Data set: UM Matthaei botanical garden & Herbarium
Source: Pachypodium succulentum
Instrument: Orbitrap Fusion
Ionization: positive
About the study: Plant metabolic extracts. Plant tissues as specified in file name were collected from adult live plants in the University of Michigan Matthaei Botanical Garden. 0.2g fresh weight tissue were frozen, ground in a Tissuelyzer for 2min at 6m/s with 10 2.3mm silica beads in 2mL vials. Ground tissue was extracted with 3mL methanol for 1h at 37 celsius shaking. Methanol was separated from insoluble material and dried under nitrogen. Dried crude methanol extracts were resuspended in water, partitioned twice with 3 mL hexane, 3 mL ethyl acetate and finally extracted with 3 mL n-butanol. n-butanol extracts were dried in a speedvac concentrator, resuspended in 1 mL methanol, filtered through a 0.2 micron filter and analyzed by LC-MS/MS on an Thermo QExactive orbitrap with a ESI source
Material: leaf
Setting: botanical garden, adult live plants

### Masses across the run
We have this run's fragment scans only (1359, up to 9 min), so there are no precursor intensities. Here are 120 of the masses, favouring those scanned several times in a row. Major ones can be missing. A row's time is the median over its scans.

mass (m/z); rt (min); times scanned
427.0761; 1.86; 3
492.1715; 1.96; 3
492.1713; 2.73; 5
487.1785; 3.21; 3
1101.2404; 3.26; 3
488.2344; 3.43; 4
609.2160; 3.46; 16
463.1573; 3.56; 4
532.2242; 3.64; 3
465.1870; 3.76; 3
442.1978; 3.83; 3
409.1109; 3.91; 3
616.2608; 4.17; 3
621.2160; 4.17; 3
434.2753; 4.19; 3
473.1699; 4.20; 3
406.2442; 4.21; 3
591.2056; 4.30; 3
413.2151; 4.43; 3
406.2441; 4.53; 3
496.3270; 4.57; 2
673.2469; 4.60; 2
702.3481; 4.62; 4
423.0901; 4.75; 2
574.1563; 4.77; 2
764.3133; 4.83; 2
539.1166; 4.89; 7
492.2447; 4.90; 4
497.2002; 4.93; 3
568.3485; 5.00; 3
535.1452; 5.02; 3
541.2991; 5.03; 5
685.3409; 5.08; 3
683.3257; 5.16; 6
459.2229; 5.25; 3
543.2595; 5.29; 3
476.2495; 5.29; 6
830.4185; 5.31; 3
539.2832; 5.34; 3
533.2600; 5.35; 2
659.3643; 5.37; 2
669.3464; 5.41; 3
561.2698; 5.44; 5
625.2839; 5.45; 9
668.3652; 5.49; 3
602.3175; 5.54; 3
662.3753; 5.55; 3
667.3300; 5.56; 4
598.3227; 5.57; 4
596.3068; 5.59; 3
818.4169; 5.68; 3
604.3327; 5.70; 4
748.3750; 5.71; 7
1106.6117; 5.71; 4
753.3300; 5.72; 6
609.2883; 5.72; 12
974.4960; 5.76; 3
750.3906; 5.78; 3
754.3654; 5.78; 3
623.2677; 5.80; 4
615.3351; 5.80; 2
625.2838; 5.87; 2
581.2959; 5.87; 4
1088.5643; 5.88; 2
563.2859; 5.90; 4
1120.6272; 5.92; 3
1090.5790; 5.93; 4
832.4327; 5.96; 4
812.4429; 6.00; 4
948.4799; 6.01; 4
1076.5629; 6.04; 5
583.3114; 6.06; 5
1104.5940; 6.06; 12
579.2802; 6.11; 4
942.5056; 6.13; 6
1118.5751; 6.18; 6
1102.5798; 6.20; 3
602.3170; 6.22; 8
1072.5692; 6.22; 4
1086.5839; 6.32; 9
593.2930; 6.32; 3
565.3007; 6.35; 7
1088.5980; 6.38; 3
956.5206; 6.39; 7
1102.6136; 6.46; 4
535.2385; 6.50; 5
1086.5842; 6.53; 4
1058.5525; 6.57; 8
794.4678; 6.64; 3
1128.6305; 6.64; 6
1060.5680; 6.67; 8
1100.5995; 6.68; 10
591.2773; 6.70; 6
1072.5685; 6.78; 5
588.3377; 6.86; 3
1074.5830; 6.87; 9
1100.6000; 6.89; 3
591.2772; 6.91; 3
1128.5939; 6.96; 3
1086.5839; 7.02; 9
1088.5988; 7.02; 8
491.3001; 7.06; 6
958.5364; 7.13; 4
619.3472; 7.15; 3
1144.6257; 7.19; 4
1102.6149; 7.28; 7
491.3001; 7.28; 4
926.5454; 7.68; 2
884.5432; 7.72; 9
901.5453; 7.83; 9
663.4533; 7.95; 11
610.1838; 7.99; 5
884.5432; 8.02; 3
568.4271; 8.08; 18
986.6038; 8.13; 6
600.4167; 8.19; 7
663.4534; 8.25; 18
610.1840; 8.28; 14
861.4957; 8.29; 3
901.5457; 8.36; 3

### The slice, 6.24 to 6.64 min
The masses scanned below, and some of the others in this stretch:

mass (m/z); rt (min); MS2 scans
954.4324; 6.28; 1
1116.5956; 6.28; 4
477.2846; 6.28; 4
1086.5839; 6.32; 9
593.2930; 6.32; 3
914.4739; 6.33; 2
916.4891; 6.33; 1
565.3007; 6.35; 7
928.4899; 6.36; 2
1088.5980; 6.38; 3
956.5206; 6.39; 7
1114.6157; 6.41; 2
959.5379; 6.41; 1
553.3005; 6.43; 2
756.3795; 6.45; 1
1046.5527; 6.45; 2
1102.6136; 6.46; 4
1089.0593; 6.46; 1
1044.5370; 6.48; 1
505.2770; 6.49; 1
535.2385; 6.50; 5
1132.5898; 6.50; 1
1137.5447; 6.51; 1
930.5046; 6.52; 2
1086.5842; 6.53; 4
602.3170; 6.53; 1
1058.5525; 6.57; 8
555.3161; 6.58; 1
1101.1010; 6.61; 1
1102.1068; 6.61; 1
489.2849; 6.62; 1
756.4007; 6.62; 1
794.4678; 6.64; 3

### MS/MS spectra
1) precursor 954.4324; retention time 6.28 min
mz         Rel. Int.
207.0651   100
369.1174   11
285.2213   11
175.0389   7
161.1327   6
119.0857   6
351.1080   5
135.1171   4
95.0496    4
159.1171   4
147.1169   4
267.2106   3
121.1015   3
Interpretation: Low-mass fragments fit 161.1327 C12H17+, 119.0857 C9H11+. Formula: undetermined. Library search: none.

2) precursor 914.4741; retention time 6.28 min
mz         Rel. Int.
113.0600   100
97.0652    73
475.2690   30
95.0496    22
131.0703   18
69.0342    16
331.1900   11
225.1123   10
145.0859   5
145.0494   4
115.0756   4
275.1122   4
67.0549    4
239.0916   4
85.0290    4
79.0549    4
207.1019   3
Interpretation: Likely formula C45H68O18 ([M+NH4]+, ion C45H72NO18+). Confidence 0.99. Likely class: Organooxygen compounds.
Chance of each structure for C45H68O18 [M+NH4]+:
- COC1CC(OC2CC3=CCC4C(=O)C(c5ccoc5C)CCC4C3(C)CC2O)OC(C)C1OC1CC(O)C(OC2CC(O)C(OC3OC(CO)C(O)C(O)C3O)C(C)O2)C(C)O1 (in silico) (0.09)
- COC1CC(OC2C(O)CC(OC3C(O)CC(OC4CC5=CCC6C(=O)C(c7ccoc7C)CCC6C5(C)CC4O)OC3C)OC2C)OC(C)C1OC1OC(CO)C(O)C(O)C1O (0.06)
- not listed (0.85)
Peaks:
- 475.2690 = C27H39O7+
- 331.1900 = C20H27O4+
- 275.1122 = C12H19O7+
- 225.1123 = C12H17O4+
- 145.0859 = C7H13O3+
- 145.0494 = C6H9O4+
- 131.0703 = C6H11O3+
- 115.0756 = C6H11O2+
- 113.0600 = C6H9O2+
- 97.0652 = C6H9O+
- 95.0496 = C6H7O+
- 69.0342 = C4H5O+
- 67.0549 = C5H7+

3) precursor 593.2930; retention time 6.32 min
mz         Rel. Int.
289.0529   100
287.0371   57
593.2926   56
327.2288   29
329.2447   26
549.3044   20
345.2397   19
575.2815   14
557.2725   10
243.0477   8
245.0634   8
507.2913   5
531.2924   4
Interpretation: Likely formula C29H46O11 ([M+Na]+, ion C29H46NaO11+). Confidence 0.94.
Peaks:
- 593.2926 = C29H46NaO11+ (precursor)
- 575.2815 = C29H44NaO10+ loss of H2O
- 549.3044 = C28H46NaO9+ loss of CO2
- 531.2924 = C28H44NaO8+ loss of CH2O3
- 507.2913 = C26H44NaO8+ loss of C3H2O3
- 345.2397 = C20H34NaO3+
- 329.2447 = C20H34NaO2+
- 327.2288 = C20H32NaO2+
- 289.0529 = C9H14NaO9+
- 287.0371 = C9H12NaO9+
- 245.0634 = C8H14NaO7+
- 243.0477 = C8H12NaO7+

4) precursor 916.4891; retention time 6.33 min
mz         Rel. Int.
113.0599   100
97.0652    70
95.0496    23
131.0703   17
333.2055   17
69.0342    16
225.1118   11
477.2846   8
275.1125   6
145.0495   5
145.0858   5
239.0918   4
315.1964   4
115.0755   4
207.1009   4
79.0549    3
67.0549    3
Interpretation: Likely formula C45H70O18 ([M+NH4]+, ion C45H74NO18+). Confidence 0.98.
Peaks:
- 477.2846 = C27H41O7+
- 333.2055 = C20H29O4+
- 315.1964 = C20H27O3+
- 275.1125 = C12H19O7+
- 239.0918 = C12H15O5+
- 225.1118 = C12H17O4+
- 145.0858 = C7H13O3+
- 145.0495 = C6H9O4+
- 131.0703 = C6H11O3+
- 113.0599 = C6H9O2+
- 97.0652 = C6H9O+
- 95.0496 = C6H7O+
- 69.0342 = C4H5O+

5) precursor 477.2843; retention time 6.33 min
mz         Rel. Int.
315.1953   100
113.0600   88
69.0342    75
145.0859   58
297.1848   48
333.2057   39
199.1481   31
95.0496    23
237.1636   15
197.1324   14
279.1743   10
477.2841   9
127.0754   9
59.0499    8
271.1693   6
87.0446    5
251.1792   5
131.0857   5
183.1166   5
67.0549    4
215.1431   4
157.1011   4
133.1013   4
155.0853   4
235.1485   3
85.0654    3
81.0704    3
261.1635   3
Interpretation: Level 3: related to the [M+H]+ ion of Periplocymarin, COC1CC(OC2CCC3(C)C4CCC5(C)C(C6=CC(=O)OC6)CCC5(O)C4CCC3(O)C2)OC(C)C1O, with -C3H6O (-58.0419 Da). Likely C27H40O7, observed as [M+H]+. The formula is firmer than the structure.
Peaks:
- 477.2841 = C27H41O7+ (precursor)
- 333.2057 = C20H29O4+ loss of C7H12O3
- 315.1953 = C20H27O3+ loss of C7H14O4
- 297.1848 = C20H25O2+ loss of C7H16O5
- 145.0859 = C7H13O3+
- 113.0600 = C6H9O2+
- 95.0496 = C6H7O+
- 87.0446 = C4H7O2+
- 81.0704 = C6H9+
- 69.0342 = C4H5O+
- 67.0549 = C5H7+
- 59.0499 = C3H7O+

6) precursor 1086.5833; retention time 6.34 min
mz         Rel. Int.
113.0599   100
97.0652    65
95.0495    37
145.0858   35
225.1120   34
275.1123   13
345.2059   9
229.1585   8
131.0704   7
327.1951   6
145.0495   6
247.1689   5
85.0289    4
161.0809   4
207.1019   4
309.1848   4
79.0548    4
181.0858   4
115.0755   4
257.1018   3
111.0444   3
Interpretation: Likely formula C54H84O21 ([M+NH4]+, ion C54H88NO21+). Confidence 0.99. Likely class: Organooxygen compounds.
Chance of each structure for C54H84O21 [M+NH4]+:
- COC1CC(OC2CC3=CCC4C(=O)C(C)(c5ccoc5C)CCC4C3(C)CC2O)OC(C)C1OC1CC(O)C(OC2CC(OC)C(OC3CC(OC)C(OC4OC(CO)C(O)C(O)C4O)C(C)O3)C(C)O2)C(C)O1 (in silico) (0.06)
- COC1CC(OC2C(C)OC(OC3CC4=CCC5C(=O)C(C)(c6ccoc6C)CCC5C4(C)CC3O)CC2OC)OC(C)C1OC1CC(O)C(OC2CC(OC)C(OC3OC(CO)C(O)C(O)C3O)C(C)O2)C(C)O1 (in silico) (0.04)
- not listed (0.90)
Peaks:
- 345.2059 = C21H29O4+
- 327.1951 = C21H27O3+
- 309.1848 = C21H25O2+
- 275.1123 = C12H19O7+
- 247.1689 = C16H23O2+
- 229.1585 = C16H21O+
- 225.1120 = C12H17O4+
- 207.1019 = C12H15O3+
- 161.0809 = C7H13O4+
- 145.0858 = C7H13O3+
- 145.0495 = C6H9O4+
- 131.0704 = C6H11O3+
- 113.0599 = C6H9O2+
- 97.0652 = C6H9O+
- 95.0495 = C6H7O+
- 85.0289 = C4H5O2+

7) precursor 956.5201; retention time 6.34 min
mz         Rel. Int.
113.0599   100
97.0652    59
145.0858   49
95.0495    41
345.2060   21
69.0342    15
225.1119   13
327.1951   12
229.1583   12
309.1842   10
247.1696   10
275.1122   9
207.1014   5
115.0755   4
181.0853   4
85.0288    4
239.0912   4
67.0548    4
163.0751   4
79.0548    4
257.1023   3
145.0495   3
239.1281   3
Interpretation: [M+NH4]+ of C48H74O18; a weak lead is COC1CC(OC2CC3=CCC4C(=O)C(C)(c5ccoc5C)CCC4C3(C)CC2O)OC(C)C1OC1CC(OC)C(OC2CC(OC)C(OC3OC(CO)C(O)C(O)C3O)C(C)O2)C(C)O1 or something close to it. Confidence 0.50.
Peaks:
- 345.2060 = C21H29O4+
- 327.1951 = C21H27O3+
- 309.1842 = C21H25O2+
- 275.1122 = C12H19O7+
- 247.1696 = C16H23O2+
- 229.1583 = C16H21O+
- 225.1119 = C12H17O4+
- 207.1014 = C12H15O3+
- 181.0853 = C10H13O3+
- 145.0858 = C7H13O3+
- 115.0755 = C6H11O2+
- 113.0599 = C6H9O2+
- 97.0652 = C6H9O+
- 95.0495 = C6H7O+
- 69.0342 = C4H5O+

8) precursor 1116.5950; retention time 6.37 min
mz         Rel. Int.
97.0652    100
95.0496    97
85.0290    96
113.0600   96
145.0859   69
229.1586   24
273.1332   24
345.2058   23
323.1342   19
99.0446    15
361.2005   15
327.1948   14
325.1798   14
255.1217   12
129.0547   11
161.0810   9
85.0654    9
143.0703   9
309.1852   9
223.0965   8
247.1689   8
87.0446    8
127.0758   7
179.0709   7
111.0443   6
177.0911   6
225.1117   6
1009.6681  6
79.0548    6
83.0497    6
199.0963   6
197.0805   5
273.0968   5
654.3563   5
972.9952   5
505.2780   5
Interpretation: Likely formula C55H86O22 ([M+NH4]+, ion C55H90NO22+). Confidence 0.79.
Peaks:
- 654.3563 = C26H56NO17+
- 505.2780 = C28H41O8+
- 361.2005 = C21H29O5+
- 345.2058 = C21H29O4+
- 327.1948 = C21H27O3+
- 325.1798 = C21H25O3+
- 323.1342 = C13H23O9+
- 309.1852 = C21H25O2+
- 273.1332 = C13H21O6+
- 273.0968 = C12H17O7+
- 255.1217 = C13H19O5+
- 247.1689 = C16H23O2+
- 229.1586 = C16H21O+
- 225.1117 = C12H17O4+
- 223.0965 = C12H15O4+
- 199.0963 = C10H15O4+
- 197.0805 = C10H13O4+
- 179.0709 = C10H11O3+
- 177.0911 = C11H13O2+
- 161.0810 = C7H13O4+
- 145.0859 = C7H13O3+
- 143.0703 = C7H11O3+
- 129.0547 = C6H9O3+
- 127.0758 = C7H11O2+
- 113.0600 = C6H9O2+
- 111.0443 = C6H7O2+
- 99.0446 = C5H7O2+
- 97.0652 = C6H9O+
- 95.0496 = C6H7O+
- 87.0446 = C4H7O2+
- 85.0654 = C5H9O+
- 85.0290 = C4H5O2+
- 83.0497 = C5H7O+
- 79.0548 = C6H7+

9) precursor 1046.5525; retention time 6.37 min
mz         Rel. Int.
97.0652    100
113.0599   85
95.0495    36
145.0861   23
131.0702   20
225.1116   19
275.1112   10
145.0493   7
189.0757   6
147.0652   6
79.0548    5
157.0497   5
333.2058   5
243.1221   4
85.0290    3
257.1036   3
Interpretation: Likely formula C51H80O21 ([M+NH4]+, ion C51H84NO21+). Confidence 0.99.
Peaks:
- 333.2058 = C20H29O4+
- 243.1221 = C12H19O5+
- 225.1116 = C12H17O4+
- 189.0757 = C8H13O5+
- 157.0497 = C7H9O4+
- 147.0652 = C6H11O4+
- 145.0861 = C7H13O3+
- 145.0493 = C6H9O4+
- 131.0702 = C6H11O3+
- 113.0599 = C6H9O2+
- 97.0652 = C6H9O+
- 95.0495 = C6H7O+
- 79.0548 = C6H7+

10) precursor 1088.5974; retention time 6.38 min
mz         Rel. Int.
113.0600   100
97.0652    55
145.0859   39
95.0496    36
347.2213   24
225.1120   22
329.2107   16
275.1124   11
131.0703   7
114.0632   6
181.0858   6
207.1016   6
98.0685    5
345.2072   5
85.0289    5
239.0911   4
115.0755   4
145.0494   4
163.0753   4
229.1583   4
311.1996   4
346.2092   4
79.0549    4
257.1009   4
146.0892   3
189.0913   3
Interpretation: Likely formula C54H86O21 ([M+NH4]+, ion C54H90NO21+). Confidence 0.96. Likely class: Organooxygen compounds.
Peaks:
- 347.2213 = C21H31O4+
- 345.2072 = C21H29O4+
- 329.2107 = C21H29O3+
- 311.1996 = C21H27O2+
- 275.1124 = C12H19O7+
- 239.0911 = C12H15O5+
- 229.1583 = C16H21O+
- 225.1120 = C12H17O4+
- 207.1016 = C12H15O3+
- 181.0858 = C10H13O3+
- 163.0753 = C10H11O2+
- 145.0859 = C7H13O3+
- 145.0494 = C6H9O4+
- 131.0703 = C6H11O3+
- 115.0755 = C6H11O2+
- 113.0600 = C6H9O2+
- 97.0652 = C6H9O+
- 95.0496 = C6H7O+
- 85.0289 = C4H5O2+

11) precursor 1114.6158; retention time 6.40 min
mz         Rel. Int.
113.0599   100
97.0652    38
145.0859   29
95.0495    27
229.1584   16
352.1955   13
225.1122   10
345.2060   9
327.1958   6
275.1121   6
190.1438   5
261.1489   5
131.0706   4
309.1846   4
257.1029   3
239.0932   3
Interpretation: Low-mass fragments fit 113.0599 C6H9O2+, 97.0652 C6H9O+, 95.0495 C6H7O+. Formula: undetermined. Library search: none.

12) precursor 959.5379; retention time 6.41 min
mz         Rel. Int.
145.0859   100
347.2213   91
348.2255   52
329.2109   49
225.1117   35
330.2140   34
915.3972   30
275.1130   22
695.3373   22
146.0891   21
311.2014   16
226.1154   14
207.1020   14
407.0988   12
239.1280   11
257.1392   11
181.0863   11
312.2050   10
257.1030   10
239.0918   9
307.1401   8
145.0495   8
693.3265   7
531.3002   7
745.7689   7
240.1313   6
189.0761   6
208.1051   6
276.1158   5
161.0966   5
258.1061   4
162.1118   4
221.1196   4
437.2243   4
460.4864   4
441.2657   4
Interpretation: Tentative composition C48H80NO18+. What was isolated is the M+1 isotope of that ion. Confidence 0.88.

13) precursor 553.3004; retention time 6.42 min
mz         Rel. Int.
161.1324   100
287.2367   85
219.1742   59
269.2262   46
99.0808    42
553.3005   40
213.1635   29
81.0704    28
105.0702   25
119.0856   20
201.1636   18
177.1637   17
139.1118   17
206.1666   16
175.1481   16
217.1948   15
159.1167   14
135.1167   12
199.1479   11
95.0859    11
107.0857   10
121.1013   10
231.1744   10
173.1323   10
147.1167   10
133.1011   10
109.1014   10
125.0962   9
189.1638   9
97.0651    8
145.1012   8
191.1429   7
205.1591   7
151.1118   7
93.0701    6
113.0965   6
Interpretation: Likely C=C1C(OC2OC(CO)C(O)C(O)C2O)CC2C(C)(C)C(O)CCC2(C)C1CCC(C)=CCOC(=O)CC(=O)O or a close isomer (C29H46O11, [M+H-H2O]+). Confidence 0.76. Likely class: Prenol lipids.
Chance of each structure for C29H46O11 [M+H-H2O]+:
- C=C1C(OC2OC(CO)C(O)C(O)C2O)CC2C(C)(C)C(O)CCC2(C)C1CCC(C)=CCOC(=O)CC(=O)O (0.27)
- not listed (0.73)
Peaks:
- 553.3005 = C29H45O10+ (precursor)
- 287.2367 = C20H31O+
- 269.2262 = C20H29+
- 231.1744 = C16H23O+
- 219.1742 = C15H23O+
- 217.1948 = C16H25+
- 213.1635 = C16H21+
- 206.1666 = C14H22O+•
- 205.1591 = C14H21O+
- 201.1636 = C15H21+
- 199.1479 = C15H19+
- 191.1429 = C13H19O+
- 189.1638 = C14H21+
- 177.1637 = C13H21+
- 175.1481 = C13H19+
- 173.1323 = C13H17+
- 161.1324 = C12H17+
- 159.1167 = C12H15+
- 151.1118 = C10H15O+
- 147.1167 = C11H15+
- 145.1012 = C11H13+
- 139.1118 = C9H15O+
- 135.1167 = C10H15+
- 133.1011 = C10H13+
- 125.0962 = C8H13O+
- 121.1013 = C9H13+
- 119.0856 = C9H11+
- 113.0965 = C7H13O+
- 109.1014 = C8H13+
- 107.0857 = C8H11+
- 105.0702 = C8H9+
- 99.0808 = C6H11O+
- 97.0651 = C6H9O+
- 95.0859 = C7H11+
- 93.0701 = C7H9+
- 81.0704 = C6H9+

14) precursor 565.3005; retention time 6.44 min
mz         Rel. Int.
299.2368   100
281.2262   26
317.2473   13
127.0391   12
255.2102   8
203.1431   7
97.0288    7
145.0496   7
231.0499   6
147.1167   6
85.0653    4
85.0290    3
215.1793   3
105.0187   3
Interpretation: Likely formula C30H44O10 ([M+H]+, ion C30H45O10+). Confidence 0.87. Likely class: Steroids and steroid derivatives.
Chance of each structure for C30H44O10 [M+H]+:
- CC(=O)C1CCC2C3CC=C4CC(OC5OC(COC(=O)CC(=O)O)C(O)C(O)C5O)CCC4(C)C3CCC12C (in silico) (0.19)
- not listed (0.81)
Peaks:
- 317.2473 = C21H33O2+
- 299.2368 = C21H31O+
- 281.2262 = C21H29+
- 255.2102 = C19H27+
- 231.0499 = C9H11O7+
- 203.1431 = C14H19O+
- 147.1167 = C11H15+
- 145.0496 = C6H9O4+
- 127.0391 = C6H7O3+
- 97.0288 = C5H5O2+

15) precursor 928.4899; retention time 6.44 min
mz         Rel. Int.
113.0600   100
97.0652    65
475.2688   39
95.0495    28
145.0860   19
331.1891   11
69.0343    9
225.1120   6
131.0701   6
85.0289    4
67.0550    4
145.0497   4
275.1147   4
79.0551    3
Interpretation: [M+NH4]+ of C46H70O18; a weak lead is COC1CC(OC2CC3=CCC4C(=O)C(c5ccoc5C)CCC4C3(C)CC2O)OC(C)C1OC1CC(O)C(OC2CC(OC)C(OC3OC(CO)C(O)C(O)C3O)C(C)O2)C(C)O1 or something close to it. Confidence 0.51. Likely class: Organooxygen compounds.
Chance of each structure for C46H70O18 [M+NH4]+:
- COC1CC(OC2CC3=CCC4C(=O)C(c5ccoc5C)CCC4C3(C)CC2O)OC(C)C1OC1CC(O)C(OC2CC(OC)C(OC3OC(CO)C(O)C(O)C3O)C(C)O2)C(C)O1 (0.18)
- not listed (0.82)
Peaks:
- 475.2688 = C27H39O7+
- 331.1891 = C20H27O4+
- 225.1120 = C12H17O4+
- 145.0860 = C7H13O3+
- 131.0701 = C6H11O3+
- 113.0600 = C6H9O2+
- 97.0652 = C6H9O+
- 95.0495 = C6H7O+
- 85.0289 = C4H5O2+
- 69.0343 = C4H5O+
- 67.0550 = C5H7+

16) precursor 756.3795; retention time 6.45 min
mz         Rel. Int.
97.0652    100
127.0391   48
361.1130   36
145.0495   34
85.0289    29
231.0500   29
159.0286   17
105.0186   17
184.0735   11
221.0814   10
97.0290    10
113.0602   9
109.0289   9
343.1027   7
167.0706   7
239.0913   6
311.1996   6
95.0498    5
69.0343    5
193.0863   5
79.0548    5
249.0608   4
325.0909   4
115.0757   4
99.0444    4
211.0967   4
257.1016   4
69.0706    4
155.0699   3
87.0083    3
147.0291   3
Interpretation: Tentative composition C37H58NO15+. Confidence 0.78.
Peaks:
- 361.1130 = C15H21O10+
- 343.1027 = C15H19O9+
- 325.0909 = C15H17O8+
- 311.1996 = C21H27O2+
- 249.0608 = C9H13O8+
- 239.0913 = C12H15O5+
- 231.0500 = C9H11O7+
- 221.0814 = C12H13O4+
- 211.0967 = C11H15O4+
- 193.0863 = C11H13O3+
- 167.0706 = C9H11O3+
- 159.0286 = C6H7O5+
- 145.0495 = C6H9O4+
- 127.0391 = C6H7O3+
- 115.0757 = C6H11O2+
- 113.0602 = C6H9O2+
- 109.0289 = C6H5O2+
- 105.0186 = C3H5O4+
- 99.0444 = C5H7O2+
- 97.0652 = C6H9O+
- 97.0290 = C5H5O2+
- 95.0498 = C6H7O+
- 85.0289 = C4H5O2+
- 79.0548 = C6H7+
- 69.0343 = C4H5O+

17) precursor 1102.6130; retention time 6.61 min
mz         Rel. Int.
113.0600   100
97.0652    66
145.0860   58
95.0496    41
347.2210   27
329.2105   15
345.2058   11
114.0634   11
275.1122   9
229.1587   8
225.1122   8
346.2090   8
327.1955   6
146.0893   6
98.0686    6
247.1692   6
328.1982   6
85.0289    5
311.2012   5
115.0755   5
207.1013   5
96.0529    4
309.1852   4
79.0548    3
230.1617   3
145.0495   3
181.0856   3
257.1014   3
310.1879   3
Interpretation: Likely formula C55H88O21 ([M+NH4]+, ion C55H92NO21+). Confidence 0.95.
Chance of each structure for C55H88O21 [M+NH4]+:
- COC1CC(OC2CCC3(C)C(=CCC45OC(C)C6CCC(=O)C6(C)C(CC43)O5)C2)OC(C)C1OC1CC(OC)C(OC2CC(OC)C(OC3CC(OC)C(OC4OC(CO)C(O)C(O)C4O)C(C)O3)C(C)O2)C(C)O1 (0.12)
- not listed (0.88)
Peaks:
- 347.2210 = C21H31O4+
- 345.2058 = C21H29O4+
- 329.2105 = C21H29O3+
- 328.1982 = C13H30NO8+
- 327.1955 = C21H27O3+
- 311.2012 = C21H27O2+
- 309.1852 = C21H25O2+
- 275.1122 = C12H19O7+
- 247.1692 = C16H23O2+
- 229.1587 = C16H21O+
- 225.1122 = C12H17O4+
- 207.1013 = C12H15O3+
- 145.0860 = C7H13O3+
- 115.0755 = C6H11O2+
- 113.0600 = C6H9O2+
- 97.0652 = C6H9O+
- 95.0496 = C6H7O+
- 85.0289 = C4H5O2+

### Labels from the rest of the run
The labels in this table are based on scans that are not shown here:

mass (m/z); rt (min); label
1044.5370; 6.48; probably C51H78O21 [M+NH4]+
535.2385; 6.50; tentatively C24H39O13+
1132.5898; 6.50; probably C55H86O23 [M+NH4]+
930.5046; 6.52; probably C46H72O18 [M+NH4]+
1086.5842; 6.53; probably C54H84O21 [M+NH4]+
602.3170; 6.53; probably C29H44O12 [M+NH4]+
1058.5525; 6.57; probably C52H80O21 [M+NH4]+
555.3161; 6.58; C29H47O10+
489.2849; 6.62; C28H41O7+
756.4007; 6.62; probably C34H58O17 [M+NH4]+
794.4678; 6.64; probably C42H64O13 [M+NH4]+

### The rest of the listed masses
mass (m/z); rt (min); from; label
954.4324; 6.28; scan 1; no label
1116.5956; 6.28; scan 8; probably C55H86O22 [M+NH4]+
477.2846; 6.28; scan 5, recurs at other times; probably C27H40O7 [M+H]+ (perhaps background, or a peak's tail)
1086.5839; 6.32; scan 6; probably C54H84O21 [M+NH4]+
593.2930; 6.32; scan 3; probably C29H46O11 [M+Na]+
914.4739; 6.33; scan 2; probably C45H68O18 [M+NH4]+
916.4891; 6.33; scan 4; probably C45H70O18 [M+NH4]+
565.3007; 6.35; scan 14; probably C30H44O10 [M+H]+
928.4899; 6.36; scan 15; tentatively COC1CC(OC2CC3=CCC4C(=O)C(c5ccoc5C)CCC4C3(C)CC2O)OC(C)C1OC1CC(O)C(OC2CC(OC)C(OC3OC(CO)C(O)C(O)C3O)C(C)O2)C(C)O1 or an isomer, C46H70O18 [M+NH4]+
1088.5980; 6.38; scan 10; probably C54H86O21 [M+NH4]+
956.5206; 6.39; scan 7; tentatively COC1CC(OC2CC3=CCC4C(=O)C(C)(c5ccoc5C)CCC4C3(C)CC2O)OC(C)C1OC1CC(OC)C(OC2CC(OC)C(OC3OC(CO)C(O)C(O)C3O)C(C)O2)C(C)O1 or an isomer, C48H74O18 [M+NH4]+
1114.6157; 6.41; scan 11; no label
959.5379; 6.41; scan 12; perhaps an isotope peak of C48H80NO18+
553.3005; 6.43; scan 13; likely C=C1C(OC2OC(CO)C(O)C(O)C2O)CC2C(C)(C)C(O)CCC2(C)C1CCC(C)=CCOC(=O)CC(=O)O or an isomer, C29H46O11 [M+H-H2O]+
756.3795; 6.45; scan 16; tentatively C37H58NO15+
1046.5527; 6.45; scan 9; probably C51H80O21 [M+NH4]+
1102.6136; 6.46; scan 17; probably C55H88O21 [M+NH4]+
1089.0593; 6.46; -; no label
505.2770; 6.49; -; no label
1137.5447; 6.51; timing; probably [M+Na]+ of the molecule that gives 1132.5898 (C55H86O23)
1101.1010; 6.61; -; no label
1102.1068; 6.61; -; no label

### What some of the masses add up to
- At 6.50 min, 2 masses probably come from one molecule, C55H86O23: 1132.5898 [M+NH4]+ and 1137.5447 [M+Na]+.